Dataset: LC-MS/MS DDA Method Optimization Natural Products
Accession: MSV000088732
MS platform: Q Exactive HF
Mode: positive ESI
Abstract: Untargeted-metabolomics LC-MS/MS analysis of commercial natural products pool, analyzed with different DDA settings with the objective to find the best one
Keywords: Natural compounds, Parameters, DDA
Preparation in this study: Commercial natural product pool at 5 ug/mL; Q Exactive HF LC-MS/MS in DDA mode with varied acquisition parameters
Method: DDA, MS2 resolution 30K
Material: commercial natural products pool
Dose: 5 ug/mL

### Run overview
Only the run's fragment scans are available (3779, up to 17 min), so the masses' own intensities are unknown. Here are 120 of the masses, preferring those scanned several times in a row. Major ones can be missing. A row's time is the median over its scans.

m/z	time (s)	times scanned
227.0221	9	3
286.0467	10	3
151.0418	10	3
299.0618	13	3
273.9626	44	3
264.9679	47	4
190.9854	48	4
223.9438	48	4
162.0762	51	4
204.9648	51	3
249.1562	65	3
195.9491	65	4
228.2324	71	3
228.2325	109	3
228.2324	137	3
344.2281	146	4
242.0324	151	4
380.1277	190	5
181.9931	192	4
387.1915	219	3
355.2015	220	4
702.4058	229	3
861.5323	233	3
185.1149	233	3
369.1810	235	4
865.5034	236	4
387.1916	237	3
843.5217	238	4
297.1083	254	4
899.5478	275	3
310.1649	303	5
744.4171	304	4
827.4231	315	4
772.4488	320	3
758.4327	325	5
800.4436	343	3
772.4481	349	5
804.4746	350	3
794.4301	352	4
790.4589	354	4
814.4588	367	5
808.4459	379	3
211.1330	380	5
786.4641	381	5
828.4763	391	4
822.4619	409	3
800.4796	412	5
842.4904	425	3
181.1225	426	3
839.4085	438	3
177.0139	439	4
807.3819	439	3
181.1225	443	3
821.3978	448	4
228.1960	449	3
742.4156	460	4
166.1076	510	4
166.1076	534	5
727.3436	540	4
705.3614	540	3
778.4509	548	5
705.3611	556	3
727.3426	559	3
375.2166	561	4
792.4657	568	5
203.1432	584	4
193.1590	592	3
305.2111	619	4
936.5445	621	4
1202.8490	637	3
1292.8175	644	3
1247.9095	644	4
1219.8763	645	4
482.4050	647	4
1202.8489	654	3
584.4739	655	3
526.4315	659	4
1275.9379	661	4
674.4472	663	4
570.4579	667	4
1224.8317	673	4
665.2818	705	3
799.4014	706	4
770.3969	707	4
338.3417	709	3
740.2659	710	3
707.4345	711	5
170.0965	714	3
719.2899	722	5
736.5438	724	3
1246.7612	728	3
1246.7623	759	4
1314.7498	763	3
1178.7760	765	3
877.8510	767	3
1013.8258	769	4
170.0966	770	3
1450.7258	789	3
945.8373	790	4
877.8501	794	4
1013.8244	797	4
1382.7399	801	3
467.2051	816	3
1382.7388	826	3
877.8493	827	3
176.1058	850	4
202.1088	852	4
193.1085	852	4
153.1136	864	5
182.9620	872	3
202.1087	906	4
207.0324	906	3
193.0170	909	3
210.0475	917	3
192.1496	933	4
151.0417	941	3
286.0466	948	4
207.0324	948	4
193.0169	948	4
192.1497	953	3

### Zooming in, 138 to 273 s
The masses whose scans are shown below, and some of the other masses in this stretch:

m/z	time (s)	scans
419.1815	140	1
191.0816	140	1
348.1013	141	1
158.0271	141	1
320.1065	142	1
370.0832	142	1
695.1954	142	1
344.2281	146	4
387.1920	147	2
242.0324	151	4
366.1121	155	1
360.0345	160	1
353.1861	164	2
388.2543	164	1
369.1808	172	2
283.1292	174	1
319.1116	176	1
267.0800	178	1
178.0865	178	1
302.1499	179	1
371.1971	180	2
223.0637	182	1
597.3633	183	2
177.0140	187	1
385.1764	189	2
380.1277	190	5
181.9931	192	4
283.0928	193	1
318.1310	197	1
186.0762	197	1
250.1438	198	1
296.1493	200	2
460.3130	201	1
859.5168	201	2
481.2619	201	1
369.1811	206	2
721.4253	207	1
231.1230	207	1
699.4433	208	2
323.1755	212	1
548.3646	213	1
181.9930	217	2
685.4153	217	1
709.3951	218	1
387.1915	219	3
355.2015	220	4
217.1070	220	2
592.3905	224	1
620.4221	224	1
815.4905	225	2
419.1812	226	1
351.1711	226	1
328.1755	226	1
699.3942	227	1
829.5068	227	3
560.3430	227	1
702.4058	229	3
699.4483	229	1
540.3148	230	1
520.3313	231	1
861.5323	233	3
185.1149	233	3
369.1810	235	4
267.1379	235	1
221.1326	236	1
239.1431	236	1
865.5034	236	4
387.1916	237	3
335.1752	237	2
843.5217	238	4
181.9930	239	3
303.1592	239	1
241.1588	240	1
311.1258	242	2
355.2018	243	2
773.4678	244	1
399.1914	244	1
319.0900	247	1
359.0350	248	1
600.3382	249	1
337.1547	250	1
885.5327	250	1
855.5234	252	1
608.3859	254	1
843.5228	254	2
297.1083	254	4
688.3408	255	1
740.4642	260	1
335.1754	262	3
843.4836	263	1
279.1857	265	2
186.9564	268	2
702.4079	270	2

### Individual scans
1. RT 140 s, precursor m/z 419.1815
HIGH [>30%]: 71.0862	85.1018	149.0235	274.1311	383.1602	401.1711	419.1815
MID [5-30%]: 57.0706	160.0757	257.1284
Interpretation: The ion is C21H27N2O7+.
Fragment ions: 419.1815 = C21H27N2O7+ precursor | 401.1711 = C21H25N2O6+ (H2O lost) | 383.1602 = C21H23N2O5+ (2 H2O lost) | 274.1311 = C15H18N2O3+• | 257.1284 = C15H17N2O2+ | 160.0757 = C10H10NO+ | 149.0235 = C8H5O3+ | 85.1018 = C6H13+ | 71.0862 = C5H11+ | 57.0706 = C4H9+

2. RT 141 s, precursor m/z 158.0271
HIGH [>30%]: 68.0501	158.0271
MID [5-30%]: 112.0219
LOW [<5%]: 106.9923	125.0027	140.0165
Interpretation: The ion is C6H8NO2S+.
Fragment ions: 158.0271 = C6H8NO2S+ precursor | 140.0165 = C6H6NOS+ (H2O lost) | 112.0219 = C5H6NS+ (CH2O2 lost) | 68.0501 = C4H6N+ (C2H2O2S lost)

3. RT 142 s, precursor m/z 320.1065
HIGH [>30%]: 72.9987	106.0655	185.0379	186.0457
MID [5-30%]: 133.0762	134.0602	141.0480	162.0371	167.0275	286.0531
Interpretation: Ion C15H18N3O3S+, likely [M+H]+ of C15H17N3O3S; structure open.
Fragment ions: 186.0457 = C7H10N2O2S+• | 185.0379 = C7H9N2O2S+ | 167.0275 = C7H7N2OS+ | 162.0371 = C9H8NS+ | 141.0480 = C6H9N2S+ | 134.0602 = C8H8NO+ | 133.0762 = C8H9N2+ | 106.0655 = C7H8N+

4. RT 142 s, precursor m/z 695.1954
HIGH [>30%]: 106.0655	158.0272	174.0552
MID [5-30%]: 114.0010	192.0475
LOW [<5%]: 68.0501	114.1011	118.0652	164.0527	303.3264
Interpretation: The ion is C32H35N6O8S2+. Likely class: Lactams.
Fragment ions: 192.0475 = C10H10NOS+ | 174.0552 = C10H8NO2+ | 158.0272 = C6H8NO2S+ | 114.0010 = C4H4NOS+ | 106.0655 = C7H8N+

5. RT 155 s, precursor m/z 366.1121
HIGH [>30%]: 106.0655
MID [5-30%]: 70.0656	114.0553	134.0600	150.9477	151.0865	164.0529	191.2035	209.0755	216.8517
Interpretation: Ion C16H20N3O5S+, likely [M+H]+ of C16H19N3O5S; structure open. Likely class: Carboxylic acids and derivatives.
Fragment ions: 209.0755 = C10H13N2OS+ | 164.0529 = C9H10NS+ | 151.0865 = C8H11N2O+ | 134.0600 = C8H8NO+ | 114.0553 = C5H8NO2+ | 106.0655 = C7H8N+ | 70.0656 = C4H8N+
Possible structures for C16H19N3O5S [M+H]+ (probability): CC1=C(C(=O)O)NC(C(NC(=O)C(N)c2ccccc2)C(=O)O)SC1, p=0.24 | CC1CSC2C(NC(=O)C(N)c3ccccc3)C(=O)N2C1(O)C(=O)O, p=0.04 | not listed, p=0.72

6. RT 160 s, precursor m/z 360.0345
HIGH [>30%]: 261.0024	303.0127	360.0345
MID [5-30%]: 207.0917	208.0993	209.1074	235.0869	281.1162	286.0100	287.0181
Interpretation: Ion C16H15BrN3O2+, likely [M+H]+ of C16H14BrN3O2; structure open.
Fragment ions: 360.0345 = C16H15BrN3O2+ precursor | 303.0127 = C14H12BrN2O+ (C2H3NO lost) | 287.0181 = C14H12BrN2+ (C2H3NO2 lost) | 286.0100 = C14H11BrN2+• | 281.1162 = C16H15N3O2+• | 261.0024 = C12H10BrN2+ (C4H5NO2 lost) | 235.0869 = C15H11N2O+ | 209.1074 = C14H13N2+ | 208.0993 = C14H12N2+• | 207.0917 = C14H11N2+

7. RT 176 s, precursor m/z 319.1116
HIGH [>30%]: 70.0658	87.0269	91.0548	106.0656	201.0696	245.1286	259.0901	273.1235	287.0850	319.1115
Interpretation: Best ion formula, uncertain: C16H19N2O3S+. Another ion of the same compound would help confirm this.
Fragment ions: 319.1115 = C16H19N2O3S+ precursor | 287.0850 = C15H15N2O2S+ (CH4O lost) | 273.1235 = C15H17N2O3+ (CH2S lost) | 259.0901 = C14H15N2OS+ (C2H4O2 lost) | 245.1286 = C14H17N2O2+ (C2H2OS lost) | 201.0696 = C8H13N2O2S+ | 106.0656 = C7H8N+ | 91.0548 = C7H7+ | 87.0269 = C4H7S+ | 70.0658 = C4H8N+

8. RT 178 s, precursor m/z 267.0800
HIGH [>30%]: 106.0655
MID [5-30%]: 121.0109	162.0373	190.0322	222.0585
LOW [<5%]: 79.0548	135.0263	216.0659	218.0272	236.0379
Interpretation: Ion C12H15N2O3S+, likely [M+H]+ of C12H14N2O3S; structure open. Likely class: Carboxylic acids and derivatives.
Fragment ions: 222.0585 = C11H12NO2S+ (CH3NO lost) | 218.0272 = C11H8NO2S+ | 190.0322 = C10H8NOS+ (C2H7NO2 lost) | 162.0373 = C9H8NS+ | 121.0109 = C7H5S+ | 106.0655 = C7H8N+

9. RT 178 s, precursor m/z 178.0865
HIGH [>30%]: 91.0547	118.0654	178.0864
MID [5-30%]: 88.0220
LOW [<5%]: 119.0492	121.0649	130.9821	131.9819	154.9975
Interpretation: The ion is C10H12NO2+.
Fragment ions: 178.0864 = C10H12NO2+ precursor | 118.0654 = C8H8N+ (C2H4O2 lost) | 91.0547 = C7H7+ (C3H5NO2 lost)

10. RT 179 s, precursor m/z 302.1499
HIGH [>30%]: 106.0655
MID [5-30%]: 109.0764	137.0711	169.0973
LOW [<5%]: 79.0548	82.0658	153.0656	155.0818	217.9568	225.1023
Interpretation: Best ion formula, uncertain: C16H20N3O3+.
Fragment ions: 169.0973 = C8H13N2O2+ | 137.0711 = C7H9N2O+ | 109.0764 = C6H9N2+ | 106.0655 = C7H8N+

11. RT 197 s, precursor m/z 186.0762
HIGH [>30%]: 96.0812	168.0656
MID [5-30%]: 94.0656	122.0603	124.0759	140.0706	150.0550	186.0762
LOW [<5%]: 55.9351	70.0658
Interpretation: The ion is C8H12NO4+.
Fragment ions: 186.0762 = C8H12NO4+ precursor | 168.0656 = C8H10NO3+ (H2O lost) | 150.0550 = C8H8NO2+ (2 H2O lost) | 140.0706 = C7H10NO2+ (CH2O2 lost) | 124.0759 = C7H10NO+ (CH2O3 lost) | 122.0603 = C7H8NO+ (CH2O2 + H2O lost) | 96.0812 = C6H10N+ (C2H2O4 lost) | 94.0656 = C6H8N+ (C2H4O4 lost)

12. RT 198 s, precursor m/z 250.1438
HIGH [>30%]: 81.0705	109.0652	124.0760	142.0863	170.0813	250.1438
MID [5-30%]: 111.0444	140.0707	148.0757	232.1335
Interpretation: The ion is C14H20NO3+.
Fragment ions: 250.1438 = C14H20NO3+ precursor | 232.1335 = C14H18NO2+ (H2O lost) | 170.0813 = C8H12NO3+ (C6H8 lost) | 148.0757 = C9H10NO+ | 142.0863 = C7H12NO2+ | 140.0707 = C7H10NO2+ | 124.0760 = C7H10NO+ | 111.0444 = C6H7O2+ | 109.0652 = C7H9O+ | 81.0705 = C6H9+

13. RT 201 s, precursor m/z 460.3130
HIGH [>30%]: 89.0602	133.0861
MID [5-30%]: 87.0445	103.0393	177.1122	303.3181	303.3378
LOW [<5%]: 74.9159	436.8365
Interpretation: Ion C20H46NO10+, likely [M+NH4]+ of C20H42O10; structure open. Likely class: Organooxygen compounds.
Fragment ions: 177.1122 = C8H17O4+ | 133.0861 = C6H13O3+ | 103.0393 = C4H7O3+ | 89.0602 = C4H9O2+ | 87.0445 = C4H7O2+
Possible structures for C20H42O10 [M+NH4]+ (probability): OCCOCCOCCOCCOCCCCOCCOCCOCCOCCO, p=0.48 | PEG-10EO, CCOCCOCCOCCOCCOCCOCCOCCOCCOCCO, p=0.08 | not listed, p=0.44

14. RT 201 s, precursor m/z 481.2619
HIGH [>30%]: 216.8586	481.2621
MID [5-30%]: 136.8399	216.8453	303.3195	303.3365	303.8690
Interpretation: The ion is C20H42NaO11+. Another ion of the same compound would help confirm this.

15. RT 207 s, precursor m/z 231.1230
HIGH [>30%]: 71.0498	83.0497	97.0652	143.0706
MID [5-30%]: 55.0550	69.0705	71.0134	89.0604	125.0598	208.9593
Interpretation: The ion is C11H19O5+.
Fragment ions: 143.0706 = C7H11O3+ (C4H8O2 lost) | 125.0598 = C7H9O2+ | 97.0652 = C6H9O+ | 89.0604 = C4H9O2+ | 83.0497 = C5H7O+ | 71.0498 = C4H7O+ | 71.0134 = C3H3O2+ | 69.0705 = C5H9+ | 55.0550 = C4H7+

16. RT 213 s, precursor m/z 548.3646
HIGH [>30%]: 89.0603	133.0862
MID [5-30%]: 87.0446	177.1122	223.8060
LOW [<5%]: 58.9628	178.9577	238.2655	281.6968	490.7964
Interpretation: Ion C24H54NO12+, likely [M+NH4]+ of C24H50O12; structure open. Likely class: Organooxygen compounds.
Fragment ions: 177.1122 = C8H17O4+ | 133.0862 = C6H13O3+ | 89.0603 = C4H9O2+ | 87.0446 = C4H7O2+
Possible structures for C24H50O12 [M+NH4]+ (probability): CCOCCOCCOCCOCCOCCOCCOCCOCCOCCOCCOCCO (in silico), p=0.13 | not listed, p=0.87

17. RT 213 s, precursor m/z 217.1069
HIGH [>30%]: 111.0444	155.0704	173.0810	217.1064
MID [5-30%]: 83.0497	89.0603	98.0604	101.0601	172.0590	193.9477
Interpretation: Tentatively Lactone G (AA-DEG), O=C1CCCCC(=O)OCCOCCO1 (C10H16O5, [M+H]+).
Fragment ions: 217.1064 = C10H17O5+ precursor | 173.0810 = C8H13O4+ (C2H4O lost) | 155.0704 = C8H11O3+ (C2H6O2 lost) | 111.0444 = C6H7O2+ | 101.0601 = C5H9O2+ | 89.0603 = C4H9O2+ | 83.0497 = C5H7O+
Possible structures for C10H16O5 [M+H]+ (probability): Lactone G (AA-DEG), O=C1CCCCC(=O)OCCOCCO1, p=0.59 | not listed, p=0.41

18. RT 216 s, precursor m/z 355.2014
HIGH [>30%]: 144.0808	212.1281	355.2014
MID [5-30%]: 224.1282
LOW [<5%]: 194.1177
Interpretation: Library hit: Yohimbine; C21H26N2O3; [M+H]+; COC(=O)C1C(O)CCC2CN3CCc4c([nH]c5ccccc45)C3CC21. No standard was run, so an isomer is possible. (Yohimbine alkaloids).
Fragment ions: 355.2014 = C21H27N2O3+ precursor | 224.1282 = C12H18NO3+ | 212.1281 = C11H18NO3+ | 194.1177 = C11H16NO2+ | 144.0808 = C10H10N+

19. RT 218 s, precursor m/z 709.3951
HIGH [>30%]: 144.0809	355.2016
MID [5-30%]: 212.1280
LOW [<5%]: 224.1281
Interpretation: Elutes with scan 18, and the two masses fit one molecule, C21H26N2O3, as [M+H]+ there and [2M+H]+ here. That would make the ion C42H53N4O6+.
Fragment ions: 355.2016 = C21H27N2O3+ | 224.1281 = C12H18NO3+ | 212.1280 = C11H18NO3+ | 144.0809 = C10H10N+

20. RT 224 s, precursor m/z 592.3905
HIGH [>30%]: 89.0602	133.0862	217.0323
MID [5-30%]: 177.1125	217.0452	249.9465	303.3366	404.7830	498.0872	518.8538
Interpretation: Ion C26H58NO13+, likely [M+NH4]+ of C26H54O13; structure open. Likely class: Organooxygen compounds. A better scan would help confirm this.
Fragment ions: 177.1125 = C8H17O4+ | 133.0862 = C6H13O3+ | 89.0602 = C4H9O2+
Possible structures for C26H54O13 [M+NH4]+ (probability): CCOCCOCCOCCOCCOCCOCCOCCOCCOCCOCCOCCOCCO, p=0.13 | OCCOCCOCCOCCOCCOCCCCOCCOCCOCCOCCOCCOCCO, p=0.07 | not listed, p=0.80

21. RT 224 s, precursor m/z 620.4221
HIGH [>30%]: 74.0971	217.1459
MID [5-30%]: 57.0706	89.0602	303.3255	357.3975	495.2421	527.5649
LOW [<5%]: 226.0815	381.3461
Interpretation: Low-mass fragments fit 89.0602 C4H9O2+, 74.0971 C4H12N+.

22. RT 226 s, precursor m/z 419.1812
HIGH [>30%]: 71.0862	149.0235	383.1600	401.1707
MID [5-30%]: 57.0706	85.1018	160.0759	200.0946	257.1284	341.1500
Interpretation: The ion is C21H27N2O7+.
Fragment ions: 401.1707 = C21H25N2O6+ (H2O lost) | 383.1600 = C21H23N2O5+ (2 H2O lost) | 341.1500 = C19H21N2O4+ (C2H6O3 lost) | 257.1284 = C15H17N2O2+ | 200.0946 = C12H12N2O+• | 160.0759 = C10H10NO+ | 149.0235 = C8H5O3+ | 85.1018 = C6H13+ | 71.0862 = C5H11+ | 57.0706 = C4H9+

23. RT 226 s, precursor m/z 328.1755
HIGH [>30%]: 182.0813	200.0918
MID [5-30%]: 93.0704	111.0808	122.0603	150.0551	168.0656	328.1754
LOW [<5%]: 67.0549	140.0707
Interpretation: The ion is C16H26NO6+. Likely class: Carboxylic acids and derivatives.
Fragment ions: 328.1754 = C16H26NO6+ precursor | 200.0918 = C9H14NO4+ | 182.0813 = C9H12NO3+ | 168.0656 = C8H10NO3+ | 150.0551 = C8H8NO2+ | 140.0707 = C7H10NO2+ | 122.0603 = C7H8NO+ | 111.0808 = C7H11O+ | 93.0704 = C7H9+ | 67.0549 = C5H7+

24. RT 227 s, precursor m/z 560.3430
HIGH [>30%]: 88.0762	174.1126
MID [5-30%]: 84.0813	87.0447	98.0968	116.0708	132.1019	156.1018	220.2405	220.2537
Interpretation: Ion C28H50NO10+, likely [M+H]+ of C28H49NO10; structure open. Likely class: Organooxygen compounds.
Fragment ions: 174.1126 = C8H16NO3+ | 156.1018 = C8H14NO2+ | 132.1019 = C6H14NO2+ | 116.0708 = C5H10NO2+ | 98.0968 = C6H12N+ | 88.0762 = C4H10NO+ | 87.0447 = C4H7O2+ | 84.0813 = C5H10N+

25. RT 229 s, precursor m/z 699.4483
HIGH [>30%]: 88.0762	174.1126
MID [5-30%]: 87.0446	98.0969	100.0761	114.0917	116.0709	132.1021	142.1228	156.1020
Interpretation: Low-mass fragments fit 174.1126 C8H16NO3+, 156.1020 C8H14NO2+, 142.1228 C8H16NO+, 132.1021 C6H14NO2+, 116.0709 C5H10NO2+, 114.0917 C6H12NO+, 100.0761 C5H10NO+, 98.0969 C6H12N+, 88.0762 C4H10NO+, 87.0446 C4H7O2+.

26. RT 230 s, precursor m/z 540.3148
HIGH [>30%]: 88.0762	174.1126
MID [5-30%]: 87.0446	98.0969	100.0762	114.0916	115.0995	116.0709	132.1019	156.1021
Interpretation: The ion is C28H46NO9+. Likely class: Organooxygen compounds.
Fragment ions: 174.1126 = C8H16NO3+ | 156.1021 = C8H14NO2+ | 132.1019 = C6H14NO2+ | 116.0709 = C5H10NO2+ | 114.0916 = C6H12NO+ | 100.0762 = C5H10NO+ | 98.0969 = C6H12N+ | 88.0762 = C4H10NO+ | 87.0446 = C4H7O2+

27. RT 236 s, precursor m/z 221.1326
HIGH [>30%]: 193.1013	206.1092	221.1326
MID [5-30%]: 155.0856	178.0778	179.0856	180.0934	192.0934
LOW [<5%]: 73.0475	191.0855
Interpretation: The ion is C17H17+.
Fragment ions: 221.1326 = C17H17+ precursor | 206.1092 = C16H14+• | 193.1013 = C15H13+ (C2H4 lost) | 192.0934 = C15H12+• | 191.0855 = C15H11+ (C2H6 lost) | 180.0934 = C14H12+• | 179.0856 = C14H11+ (C3H6 lost) | 178.0778 = C14H10+• | 155.0856 = C12H11+ (C5H6 lost)

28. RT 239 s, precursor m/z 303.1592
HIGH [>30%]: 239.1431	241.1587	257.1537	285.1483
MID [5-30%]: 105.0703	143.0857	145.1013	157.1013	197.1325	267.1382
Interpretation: The ion is C18H23O4+.
Fragment ions: 285.1483 = C18H21O3+ (H2O lost) | 267.1382 = C18H19O2+ (2 H2O lost) | 257.1537 = C17H21O2+ (CH2O2 lost) | 241.1587 = C17H21O+ (CH2O3 lost) | 239.1431 = C17H19O+ (CH2O2 + H2O lost) | 197.1325 = C15H17+ | 157.1013 = C12H13+ | 145.1013 = C11H13+ | 143.0857 = C11H11+ | 105.0703 = C8H9+

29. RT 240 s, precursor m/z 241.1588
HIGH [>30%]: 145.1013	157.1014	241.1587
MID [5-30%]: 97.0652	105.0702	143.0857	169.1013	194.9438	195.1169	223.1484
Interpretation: The ion is C17H21O+.
Fragment ions: 241.1587 = C17H21O+ precursor | 223.1484 = C17H19+ (H2O lost) | 195.1169 = C15H15+ (C2H6O lost) | 169.1013 = C13H13+ (C4H8O lost) | 157.1014 = C12H13+ (C5H8O lost) | 145.1013 = C11H13+ (C6H8O lost) | 143.0857 = C11H11+ (C6H10O lost) | 105.0702 = C8H9+ | 97.0652 = C6H9O+

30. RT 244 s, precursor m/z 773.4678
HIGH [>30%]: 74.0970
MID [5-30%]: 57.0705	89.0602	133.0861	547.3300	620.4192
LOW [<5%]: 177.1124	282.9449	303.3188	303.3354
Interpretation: Low-mass fragments fit 133.0861 C6H13O3+, 89.0602 C4H9O2+, 74.0970 C4H12N+.

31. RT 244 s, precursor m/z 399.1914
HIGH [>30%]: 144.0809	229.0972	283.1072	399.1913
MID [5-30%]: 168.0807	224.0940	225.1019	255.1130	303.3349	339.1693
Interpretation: Ion C22H27N2O5+, likely [M+H]+ of C22H26N2O5; structure open. Likely class: Indoles and derivatives.
Fragment ions: 399.1913 = C22H27N2O5+ precursor | 283.1072 = C16H15N2O3+ | 255.1130 = C15H15N2O2+ | 229.0972 = C13H13N2O2+ | 225.1019 = C14H13N2O+ | 224.0940 = C14H12N2O+• | 168.0807 = C12H10N+ | 144.0809 = C10H10N+

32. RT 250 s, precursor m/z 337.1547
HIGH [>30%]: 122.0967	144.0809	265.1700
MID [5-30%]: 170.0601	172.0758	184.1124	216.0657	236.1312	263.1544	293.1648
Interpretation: Ion C20H21N2O3+, likely [M+H]+ of C20H20N2O3; structure open.
Fragment ions: 293.1648 = C19H21N2O+ (CO2 lost) | 265.1700 = C18H21N2+ (C2O3 lost) | 263.1544 = C18H19N2+ (C2H2O3 lost) | 216.0657 = C12H10NO3+ | 184.1124 = C13H14N+ | 172.0758 = C11H10NO+ | 170.0601 = C11H8NO+ | 144.0809 = C10H10N+ | 122.0967 = C8H12N+

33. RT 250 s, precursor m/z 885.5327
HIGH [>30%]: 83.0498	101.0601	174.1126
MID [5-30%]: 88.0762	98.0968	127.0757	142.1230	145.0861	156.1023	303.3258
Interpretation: Ion C45H77N2O15+, likely [M+H]+ of C45H76N2O15; structure open. Likely class: Organooxygen compounds.
Fragment ions: 174.1126 = C8H16NO3+ | 156.1023 = C8H14NO2+ | 145.0861 = C7H13O3+ | 142.1230 = C8H16NO+ | 127.0757 = C7H11O2+ | 101.0601 = C5H9O2+ | 98.0968 = C6H12N+ | 88.0762 = C4H10NO+ | 83.0498 = C5H7O+
Possible structures for C45H76N2O15 [M+H]+ (probability): spiramycin II, COC1C(OC(C)=O)CC(=O)OC(C)CC=CC=CC(OC2CCC(N(C)C)C(C)O2)C(C)CC(CC=O)C1OC1OC(C)C(OC2CC(C)(O)C(O)C(C)O2)C(N(C)C)C1O, p=0.50 | COC1C(O)CC(=O)OC(C)CC=CC=CC(OC2CCC(N(C)C)C(C)O2)C(C)CC(CC=O)C1OC1OC(C)C(OC2CC(C)(O)C(O)C(C)O2)C(N(C)C)C1OC(C)=O, p=0.08 | not listed, p=0.42

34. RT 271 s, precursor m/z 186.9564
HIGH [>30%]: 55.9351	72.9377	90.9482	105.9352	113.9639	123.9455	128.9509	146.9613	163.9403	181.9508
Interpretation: Reads as inorganic or metal-containing ion.

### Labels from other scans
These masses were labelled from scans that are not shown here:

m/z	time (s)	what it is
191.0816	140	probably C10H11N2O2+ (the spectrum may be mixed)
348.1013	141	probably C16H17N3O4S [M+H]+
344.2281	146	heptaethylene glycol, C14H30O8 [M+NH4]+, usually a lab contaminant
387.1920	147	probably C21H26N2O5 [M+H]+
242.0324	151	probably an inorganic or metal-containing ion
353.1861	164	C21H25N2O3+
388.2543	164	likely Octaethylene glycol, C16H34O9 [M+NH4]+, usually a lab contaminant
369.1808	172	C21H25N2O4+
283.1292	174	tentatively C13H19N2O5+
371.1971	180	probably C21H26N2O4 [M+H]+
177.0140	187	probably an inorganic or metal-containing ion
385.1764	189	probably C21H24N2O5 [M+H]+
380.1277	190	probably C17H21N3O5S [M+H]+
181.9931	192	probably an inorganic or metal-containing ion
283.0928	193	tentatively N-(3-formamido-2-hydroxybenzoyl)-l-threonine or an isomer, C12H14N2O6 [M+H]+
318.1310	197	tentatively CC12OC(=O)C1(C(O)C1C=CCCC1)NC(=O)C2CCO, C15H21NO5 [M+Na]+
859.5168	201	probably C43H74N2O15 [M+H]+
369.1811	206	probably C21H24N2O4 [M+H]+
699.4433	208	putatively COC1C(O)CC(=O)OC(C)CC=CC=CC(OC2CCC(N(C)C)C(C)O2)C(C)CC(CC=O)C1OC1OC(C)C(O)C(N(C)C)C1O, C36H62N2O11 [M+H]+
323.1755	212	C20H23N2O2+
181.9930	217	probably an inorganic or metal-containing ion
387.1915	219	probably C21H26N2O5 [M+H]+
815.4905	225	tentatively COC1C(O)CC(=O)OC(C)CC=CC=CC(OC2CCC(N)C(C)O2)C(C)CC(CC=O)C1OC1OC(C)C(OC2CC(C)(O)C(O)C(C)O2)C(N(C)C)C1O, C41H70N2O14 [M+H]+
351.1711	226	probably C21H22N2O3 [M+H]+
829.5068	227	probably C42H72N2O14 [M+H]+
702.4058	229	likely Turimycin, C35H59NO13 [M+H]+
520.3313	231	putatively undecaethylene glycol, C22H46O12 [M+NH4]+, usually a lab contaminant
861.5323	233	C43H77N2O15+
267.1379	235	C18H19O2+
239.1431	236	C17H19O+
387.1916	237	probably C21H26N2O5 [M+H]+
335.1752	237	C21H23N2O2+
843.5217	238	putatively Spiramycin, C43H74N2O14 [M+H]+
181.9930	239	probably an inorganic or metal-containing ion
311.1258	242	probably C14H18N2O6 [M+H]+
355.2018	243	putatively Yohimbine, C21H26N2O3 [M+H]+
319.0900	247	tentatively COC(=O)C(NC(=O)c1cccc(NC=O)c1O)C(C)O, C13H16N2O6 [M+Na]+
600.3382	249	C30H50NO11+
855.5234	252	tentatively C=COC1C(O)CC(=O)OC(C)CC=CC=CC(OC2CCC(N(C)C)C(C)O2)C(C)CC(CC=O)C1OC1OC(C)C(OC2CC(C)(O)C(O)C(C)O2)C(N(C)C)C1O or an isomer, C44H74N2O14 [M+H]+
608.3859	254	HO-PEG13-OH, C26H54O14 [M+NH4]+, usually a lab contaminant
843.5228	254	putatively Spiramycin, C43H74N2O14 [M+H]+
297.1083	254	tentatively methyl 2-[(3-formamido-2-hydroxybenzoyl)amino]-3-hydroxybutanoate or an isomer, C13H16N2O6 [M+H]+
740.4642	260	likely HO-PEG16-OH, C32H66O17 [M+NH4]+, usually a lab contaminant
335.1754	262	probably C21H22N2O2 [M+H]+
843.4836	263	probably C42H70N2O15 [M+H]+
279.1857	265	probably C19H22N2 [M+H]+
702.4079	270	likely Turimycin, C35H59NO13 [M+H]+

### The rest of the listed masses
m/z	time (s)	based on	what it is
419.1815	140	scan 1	C21H27N2O7+
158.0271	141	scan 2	C6H8NO2S+
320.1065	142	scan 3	probably C15H17N3O3S [M+H]+
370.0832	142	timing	probably [M+Na]+ of the molecule that gives 348.1013 (C16H17N3O4S)
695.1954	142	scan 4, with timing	probably [2M+H]+ of the molecule that gives 348.1013 (C16H17N3O4S)
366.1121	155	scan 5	probably C16H19N3O5S [M+H]+
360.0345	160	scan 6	probably C16H14BrN3O2 [M+H]+
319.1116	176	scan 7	tentatively C16H19N2O3S+
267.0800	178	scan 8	probably C12H14N2O3S [M+H]+
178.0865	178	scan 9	C10H12NO2+
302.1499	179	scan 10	tentatively C16H20N3O3+
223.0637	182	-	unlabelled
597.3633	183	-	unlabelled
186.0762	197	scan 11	C8H12NO4+
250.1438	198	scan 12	C14H20NO3+
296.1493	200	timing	probably [M+H]+ of the molecule that gives 318.1310 (tentatively CC12OC(=O)C1(C(O)C1C=CCCC1)NC(=O)C2CCO)
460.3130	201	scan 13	probably C20H42O10 [M+NH4]+, in a PEG-type series, so probably a contaminant
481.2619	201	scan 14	probably C20H42NaO11+
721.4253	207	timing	probably [M+Na]+ of the molecule that gives 699.4433 (C36H62N2O11)
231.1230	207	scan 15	C11H19O5+
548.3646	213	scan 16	probably C24H50O12 [M+NH4]+, in a PEG-type series, so probably a contaminant
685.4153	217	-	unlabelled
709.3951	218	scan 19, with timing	probably [2M+H]+ of the molecule that gives 355.2015 (putatively Yohimbine)
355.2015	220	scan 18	putatively Yohimbine, C21H26N2O3 [M+H]+
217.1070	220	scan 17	tentatively Lactone G (AA-DEG), C10H16O5 [M+H]+, usually a lab contaminant
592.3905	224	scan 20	probably C26H54O13 [M+NH4]+, in a PEG-type series, so probably a contaminant
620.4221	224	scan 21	unlabelled
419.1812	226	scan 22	C21H27N2O7+
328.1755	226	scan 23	C16H26NO6+
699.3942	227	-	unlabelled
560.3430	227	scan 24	probably C28H49NO10 [M+H]+
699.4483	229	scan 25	unlabelled
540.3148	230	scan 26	C28H46NO9+
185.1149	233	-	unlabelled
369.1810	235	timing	probably [M+H-H2O]+ of the molecule that gives 387.1916 (C21H26N2O5)
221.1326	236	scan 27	C17H17+
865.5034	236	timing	probably [M+Na]+ of the molecule that gives 843.5217 (putatively Spiramycin)
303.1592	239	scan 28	C18H23O4+
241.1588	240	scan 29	C17H21O+
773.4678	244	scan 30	unlabelled
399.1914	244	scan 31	probably C22H26N2O5 [M+H]+
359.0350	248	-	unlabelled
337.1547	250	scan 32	probably C20H20N2O3 [M+H]+
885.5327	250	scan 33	probably C45H76N2O15 [M+H]+
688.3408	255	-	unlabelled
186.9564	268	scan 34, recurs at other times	probably an inorganic or metal-containing ion (perhaps background, or a peak's tail)

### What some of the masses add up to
- At 141 s, 3 masses probably come from one molecule, C16H17N3O4S: 348.1013 [M+H]+, 370.0832 [M+Na]+ and 695.1954 [2M+H]+.
- At 197 s, 2 masses probably come from one molecule, tentatively CC12OC(=O)C1(C(O)C1C=CCCC1)NC(=O)C2CCO (C15H21NO5): 318.1310 [M+Na]+ and 296.1493 [M+H]+.
- At 208 s, 2 masses probably come from one molecule, putatively COC1C(O)CC(=O)OC(C)CC=CC=CC(OC2CCC(N(C)C)C(C)O2)C(C)CC(CC=O)C1OC1OC(C)C(O)C(N(C)C)C1O (C36H62N2O11): 699.4433 [M+H]+ and 721.4253 [M+Na]+.
- At 220 s, 2 masses probably come from one molecule, putatively Yohimbine (C21H26N2O3): 355.2015 [M+H]+ and 709.3951 [2M+H]+.
- At 237 s, 2 masses probably come from one molecule, C21H26N2O5: 387.1916 [M+H]+ and 369.1810 [M+H-H2O]+.
- At 238 s, 2 masses probably come from one molecule, putatively Spiramycin (C43H74N2O14): 843.5217 [M+H]+ and 865.5034 [M+Na]+.